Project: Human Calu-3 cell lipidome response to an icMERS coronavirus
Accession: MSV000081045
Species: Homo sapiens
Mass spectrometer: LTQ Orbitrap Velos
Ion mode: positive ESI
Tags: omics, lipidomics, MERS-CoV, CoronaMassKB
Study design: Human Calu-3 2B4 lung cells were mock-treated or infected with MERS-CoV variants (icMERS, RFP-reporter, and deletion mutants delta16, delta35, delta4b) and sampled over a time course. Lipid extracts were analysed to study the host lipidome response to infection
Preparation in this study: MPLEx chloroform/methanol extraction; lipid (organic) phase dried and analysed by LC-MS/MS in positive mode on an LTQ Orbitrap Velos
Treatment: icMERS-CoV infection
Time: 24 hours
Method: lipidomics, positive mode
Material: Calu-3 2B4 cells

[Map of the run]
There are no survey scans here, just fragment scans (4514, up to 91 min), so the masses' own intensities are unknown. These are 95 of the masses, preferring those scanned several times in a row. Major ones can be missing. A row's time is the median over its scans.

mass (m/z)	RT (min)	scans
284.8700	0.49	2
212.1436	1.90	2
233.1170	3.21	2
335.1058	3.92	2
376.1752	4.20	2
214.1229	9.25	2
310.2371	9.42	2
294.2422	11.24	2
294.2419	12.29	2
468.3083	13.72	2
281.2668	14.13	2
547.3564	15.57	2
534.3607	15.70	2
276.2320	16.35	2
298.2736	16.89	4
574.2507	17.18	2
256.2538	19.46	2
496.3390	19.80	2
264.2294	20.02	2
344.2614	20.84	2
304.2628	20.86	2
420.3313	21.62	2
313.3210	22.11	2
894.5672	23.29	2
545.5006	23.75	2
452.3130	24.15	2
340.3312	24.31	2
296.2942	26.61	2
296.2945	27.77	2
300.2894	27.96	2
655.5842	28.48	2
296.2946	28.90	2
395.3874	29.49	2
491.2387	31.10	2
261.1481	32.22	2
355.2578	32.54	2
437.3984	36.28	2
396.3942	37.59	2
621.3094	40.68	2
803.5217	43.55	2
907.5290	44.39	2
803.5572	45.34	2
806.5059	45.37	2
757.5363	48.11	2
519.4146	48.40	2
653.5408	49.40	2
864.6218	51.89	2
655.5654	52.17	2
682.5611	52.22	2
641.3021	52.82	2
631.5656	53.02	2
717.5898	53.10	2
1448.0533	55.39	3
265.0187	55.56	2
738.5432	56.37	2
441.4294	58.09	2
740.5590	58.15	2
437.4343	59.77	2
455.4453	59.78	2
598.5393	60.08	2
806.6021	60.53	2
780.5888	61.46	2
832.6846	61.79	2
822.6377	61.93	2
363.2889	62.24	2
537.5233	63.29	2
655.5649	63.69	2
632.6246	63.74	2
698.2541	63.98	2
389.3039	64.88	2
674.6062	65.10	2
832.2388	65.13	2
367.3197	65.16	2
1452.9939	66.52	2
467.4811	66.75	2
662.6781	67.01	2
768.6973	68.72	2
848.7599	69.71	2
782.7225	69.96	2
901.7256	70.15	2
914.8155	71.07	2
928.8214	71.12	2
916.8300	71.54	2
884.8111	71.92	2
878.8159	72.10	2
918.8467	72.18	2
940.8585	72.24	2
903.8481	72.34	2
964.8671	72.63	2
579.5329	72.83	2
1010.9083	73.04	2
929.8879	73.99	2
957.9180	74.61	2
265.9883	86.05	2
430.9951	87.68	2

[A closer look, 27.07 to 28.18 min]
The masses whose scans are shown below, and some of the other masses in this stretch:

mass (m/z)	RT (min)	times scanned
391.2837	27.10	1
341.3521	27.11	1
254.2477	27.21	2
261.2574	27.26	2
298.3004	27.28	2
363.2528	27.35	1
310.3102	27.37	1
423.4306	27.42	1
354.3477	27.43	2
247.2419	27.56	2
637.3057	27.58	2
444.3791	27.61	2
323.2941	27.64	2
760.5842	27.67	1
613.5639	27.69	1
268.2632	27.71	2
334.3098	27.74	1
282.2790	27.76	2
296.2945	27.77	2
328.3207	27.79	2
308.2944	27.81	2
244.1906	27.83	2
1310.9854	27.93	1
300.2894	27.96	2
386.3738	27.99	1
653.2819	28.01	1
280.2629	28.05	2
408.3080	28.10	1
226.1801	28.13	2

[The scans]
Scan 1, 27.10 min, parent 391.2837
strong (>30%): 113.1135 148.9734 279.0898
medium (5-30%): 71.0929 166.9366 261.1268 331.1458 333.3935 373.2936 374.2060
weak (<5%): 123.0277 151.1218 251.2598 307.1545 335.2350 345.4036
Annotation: Tentative composition C24H39O4+. This scan alone may not settle the call. Much of the strong signal is not assigned to this ion.

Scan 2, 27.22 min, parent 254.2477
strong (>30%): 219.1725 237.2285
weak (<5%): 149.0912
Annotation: Composition C16H32NO+; not identified further. This scan alone may not settle the call. Much of the strong signal is not assigned to this ion.

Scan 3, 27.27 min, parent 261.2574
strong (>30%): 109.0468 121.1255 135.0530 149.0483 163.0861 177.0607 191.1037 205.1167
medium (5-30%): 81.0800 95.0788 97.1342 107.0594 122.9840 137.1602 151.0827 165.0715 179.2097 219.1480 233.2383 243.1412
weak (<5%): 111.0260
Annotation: Tentative composition C19H33+. This scan alone may not settle the call. Much of the strong signal is not assigned to this ion.

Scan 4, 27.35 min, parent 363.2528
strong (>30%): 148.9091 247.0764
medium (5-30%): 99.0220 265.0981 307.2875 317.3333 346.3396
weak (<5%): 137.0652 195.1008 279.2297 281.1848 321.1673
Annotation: Tentative composition C22H35O4+. This scan alone may not settle the call. Much of the strong signal is not assigned to this ion.

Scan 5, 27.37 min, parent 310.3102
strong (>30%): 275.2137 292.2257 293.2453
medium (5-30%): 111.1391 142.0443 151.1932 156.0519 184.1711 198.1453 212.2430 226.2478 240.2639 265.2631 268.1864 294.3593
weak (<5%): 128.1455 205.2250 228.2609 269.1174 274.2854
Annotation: Tentative composition C20H40NO+.

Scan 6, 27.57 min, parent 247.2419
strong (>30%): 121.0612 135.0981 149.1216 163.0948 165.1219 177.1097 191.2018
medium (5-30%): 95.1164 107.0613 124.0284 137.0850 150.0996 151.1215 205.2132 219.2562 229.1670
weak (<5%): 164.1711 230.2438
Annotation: Composition C18H31+; not identified further. This scan alone may not settle the call. Much of the strong signal is not assigned to this ion.

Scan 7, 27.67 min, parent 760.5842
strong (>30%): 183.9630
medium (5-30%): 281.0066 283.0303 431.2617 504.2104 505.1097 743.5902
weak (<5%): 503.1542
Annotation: Composition C42H83NO8P+; not identified further.

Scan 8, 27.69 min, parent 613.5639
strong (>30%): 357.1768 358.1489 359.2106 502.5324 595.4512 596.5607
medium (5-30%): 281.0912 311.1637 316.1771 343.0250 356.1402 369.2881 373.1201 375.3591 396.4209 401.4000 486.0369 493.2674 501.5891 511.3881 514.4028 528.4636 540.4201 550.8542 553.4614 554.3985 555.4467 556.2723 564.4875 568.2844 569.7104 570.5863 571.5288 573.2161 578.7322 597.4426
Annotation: Tentative composition C38H74N2NaO2+. Another ion of the same compound would help confirm this. Much of the strong signal is not assigned to this ion.

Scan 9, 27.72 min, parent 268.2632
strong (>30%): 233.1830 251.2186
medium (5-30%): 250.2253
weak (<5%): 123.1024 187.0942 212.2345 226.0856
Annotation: Composition C17H34NO+; not identified further. This scan alone may not settle the call. Much of the strong signal is not assigned to this ion.

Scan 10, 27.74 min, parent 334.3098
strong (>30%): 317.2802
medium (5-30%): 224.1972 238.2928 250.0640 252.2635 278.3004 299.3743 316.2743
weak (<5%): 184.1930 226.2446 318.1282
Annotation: Tentative composition C22H40NO+.

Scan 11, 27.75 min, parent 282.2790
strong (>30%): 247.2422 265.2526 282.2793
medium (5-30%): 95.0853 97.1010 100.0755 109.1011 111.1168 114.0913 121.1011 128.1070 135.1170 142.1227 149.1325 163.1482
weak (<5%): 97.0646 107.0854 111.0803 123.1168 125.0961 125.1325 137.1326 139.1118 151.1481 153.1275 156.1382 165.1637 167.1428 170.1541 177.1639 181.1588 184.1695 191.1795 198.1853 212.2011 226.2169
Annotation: Tentatively the lipid FA 18:1 amide (C18H35NO, [M+H]+). Estimated probability 0.61.
Fragment ions:
m/z 95.0853 C7H11+
m/z 97.0646 C6H9O+
m/z 97.1010 C7H13+
m/z 100.0755 C5H10NO+
m/z 107.0854 C8H11+
m/z 109.1011 C8H13+
m/z 111.0803 C7H11O+
m/z 111.1168 C8H15+
m/z 114.0913 C6H12NO+
m/z 121.1011 C9H13+
m/z 123.1168 C9H15+
m/z 125.0961 C8H13O+
m/z 125.1325 C9H17+
m/z 128.1070 C7H14NO+
m/z 135.1170 C10H15+
m/z 137.1326 C10H17+
m/z 139.1118 C9H15O+
m/z 142.1227 C8H16NO+
m/z 149.1325 C11H17+
m/z 151.1481 C11H19+
m/z 153.1275 C10H17O+
m/z 156.1382 C9H18NO+
m/z 165.1637 C12H21+
m/z 167.1428 C11H19O+
m/z 170.1541 C10H20NO+
m/z 181.1588 C12H21O+
m/z 184.1695 C11H22NO+ (C7H14 lost)
m/z 198.1853 C12H24NO+ (C6H12 lost)
m/z 212.2011 C13H26NO+ (C5H10 lost)
m/z 226.2169 C14H28NO+ (C4H8 lost)
m/z 247.2422 C18H31+ (H2O + NH3 lost)
m/z 265.2526 C18H33O+ (NH3 lost)
m/z 282.2793 precursor

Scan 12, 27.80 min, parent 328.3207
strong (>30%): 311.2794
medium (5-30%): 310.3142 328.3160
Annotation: Composition C20H42NO2+; not identified further.

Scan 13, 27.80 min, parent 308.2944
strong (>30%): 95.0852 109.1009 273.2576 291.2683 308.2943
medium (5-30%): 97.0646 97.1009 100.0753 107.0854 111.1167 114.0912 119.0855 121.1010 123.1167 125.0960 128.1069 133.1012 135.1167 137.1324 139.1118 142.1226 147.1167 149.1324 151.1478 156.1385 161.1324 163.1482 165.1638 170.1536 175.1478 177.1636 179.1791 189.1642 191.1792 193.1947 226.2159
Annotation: Likely the lipid FA 20:2 amide (C20H37NO, [M+H]+). Estimated probability 0.88.
Fragment ions:
m/z 95.0852 C7H11+
m/z 97.0646 C6H9O+
m/z 97.1009 C7H13+
m/z 100.0753 C5H10NO+
m/z 107.0854 C8H11+
m/z 109.1009 C8H13+
m/z 111.1167 C8H15+
m/z 114.0912 C6H12NO+
m/z 119.0855 C9H11+
m/z 121.1010 C9H13+
m/z 123.1167 C9H15+
m/z 125.0960 C8H13O+
m/z 128.1069 C7H14NO+
m/z 133.1012 C10H13+
m/z 135.1167 C10H15+
m/z 137.1324 C10H17+
m/z 139.1118 C9H15O+
m/z 142.1226 C8H16NO+
m/z 147.1167 C11H15+
m/z 149.1324 C11H17+
m/z 151.1478 C11H19+
m/z 156.1385 C9H18NO+
m/z 161.1324 C12H17+
m/z 163.1482 C12H19+
m/z 165.1638 C12H21+
m/z 170.1536 C10H20NO+
m/z 177.1636 C13H21+
m/z 179.1791 C13H23+
m/z 191.1792 C14H23+
m/z 193.1947 C14H25+
m/z 226.2159 C14H28NO+ (C6H10 lost)
m/z 273.2576 C20H33+ (H2O + NH3 lost)
m/z 291.2683 C20H35O+ (NH3 lost)
m/z 308.2943 precursor

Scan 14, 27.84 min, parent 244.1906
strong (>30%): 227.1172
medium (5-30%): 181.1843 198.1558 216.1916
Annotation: Tentative composition C13H26NO3+. This scan alone may not settle the call. Much of the strong signal is not assigned to this ion.

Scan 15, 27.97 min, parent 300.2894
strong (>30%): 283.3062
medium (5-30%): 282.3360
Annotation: Composition C18H38NO2+; not identified further. Much of the strong signal is not assigned to this ion.

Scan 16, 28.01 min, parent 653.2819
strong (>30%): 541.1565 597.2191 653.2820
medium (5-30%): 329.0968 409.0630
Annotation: Neutral losses: C4H8 to 597.2191. Tentative formulas, best first: C36H40F3N2O6+, score 0.41.

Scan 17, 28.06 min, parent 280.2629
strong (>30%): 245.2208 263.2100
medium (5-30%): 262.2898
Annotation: Composition C18H34NO+; not identified further. This scan alone may not settle the call. Much of the strong signal is not assigned to this ion.

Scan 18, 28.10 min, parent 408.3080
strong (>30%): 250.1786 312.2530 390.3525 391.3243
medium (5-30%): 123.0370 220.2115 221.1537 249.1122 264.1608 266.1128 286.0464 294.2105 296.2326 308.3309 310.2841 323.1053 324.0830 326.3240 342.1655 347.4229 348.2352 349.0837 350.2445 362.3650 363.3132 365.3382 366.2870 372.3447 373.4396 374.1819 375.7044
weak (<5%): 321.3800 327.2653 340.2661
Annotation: Tentative composition C24H42NO4+. This scan alone may not settle the call.

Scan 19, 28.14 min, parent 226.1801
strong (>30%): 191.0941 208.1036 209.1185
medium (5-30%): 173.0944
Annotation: Composition C13H24NO2+; not identified further. This scan alone may not settle the call. Much of the strong signal is not assigned to this ion.

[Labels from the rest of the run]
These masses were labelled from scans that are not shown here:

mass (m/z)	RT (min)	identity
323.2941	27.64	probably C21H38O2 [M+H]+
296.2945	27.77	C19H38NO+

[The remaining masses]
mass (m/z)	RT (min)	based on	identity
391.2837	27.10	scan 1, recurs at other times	tentatively C24H39O4+ (the spectrum may be mixed) (perhaps background, or a peak's tail)
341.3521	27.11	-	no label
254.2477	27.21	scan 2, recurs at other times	probably C16H32NO+ (the spectrum may be mixed) (perhaps background, or a peak's tail)
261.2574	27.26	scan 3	tentatively C19H33+ (the spectrum may be mixed)
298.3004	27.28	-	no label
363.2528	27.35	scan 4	tentatively C22H35O4+ (the spectrum may be mixed)
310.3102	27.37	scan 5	tentatively C20H40NO+
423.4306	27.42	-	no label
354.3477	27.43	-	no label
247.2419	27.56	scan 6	probably C18H31+ (the spectrum may be mixed)
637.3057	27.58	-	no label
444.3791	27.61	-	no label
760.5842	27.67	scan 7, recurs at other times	probably C42H83NO8P+ (perhaps background, or a peak's tail)
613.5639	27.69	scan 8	tentatively C38H74N2NaO2+ (the spectrum may be mixed)
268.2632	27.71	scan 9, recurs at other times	probably C17H34NO+ (the spectrum may be mixed) (perhaps background, or a peak's tail)
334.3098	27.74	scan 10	tentatively C22H40NO+
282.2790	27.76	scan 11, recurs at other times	tentatively FA 18:1 amide, C18H35NO [M+H]+, usually a lab contaminant (perhaps background, or a peak's tail)
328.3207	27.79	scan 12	probably C20H42NO2+
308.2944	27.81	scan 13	likely FA 20:2 amide, C20H37NO [M+H]+
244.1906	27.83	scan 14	tentatively C13H26NO3+ (the spectrum may be mixed)
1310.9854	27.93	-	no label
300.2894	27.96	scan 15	probably C18H38NO2+ (the spectrum may be mixed)
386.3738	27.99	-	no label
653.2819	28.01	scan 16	no label
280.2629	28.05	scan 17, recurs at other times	probably C18H34NO+ (the spectrum may be mixed) (perhaps background, or a peak's tail)
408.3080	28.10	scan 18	tentatively C24H42NO4+
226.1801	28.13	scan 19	probably C13H24NO2+ (the spectrum may be mixed)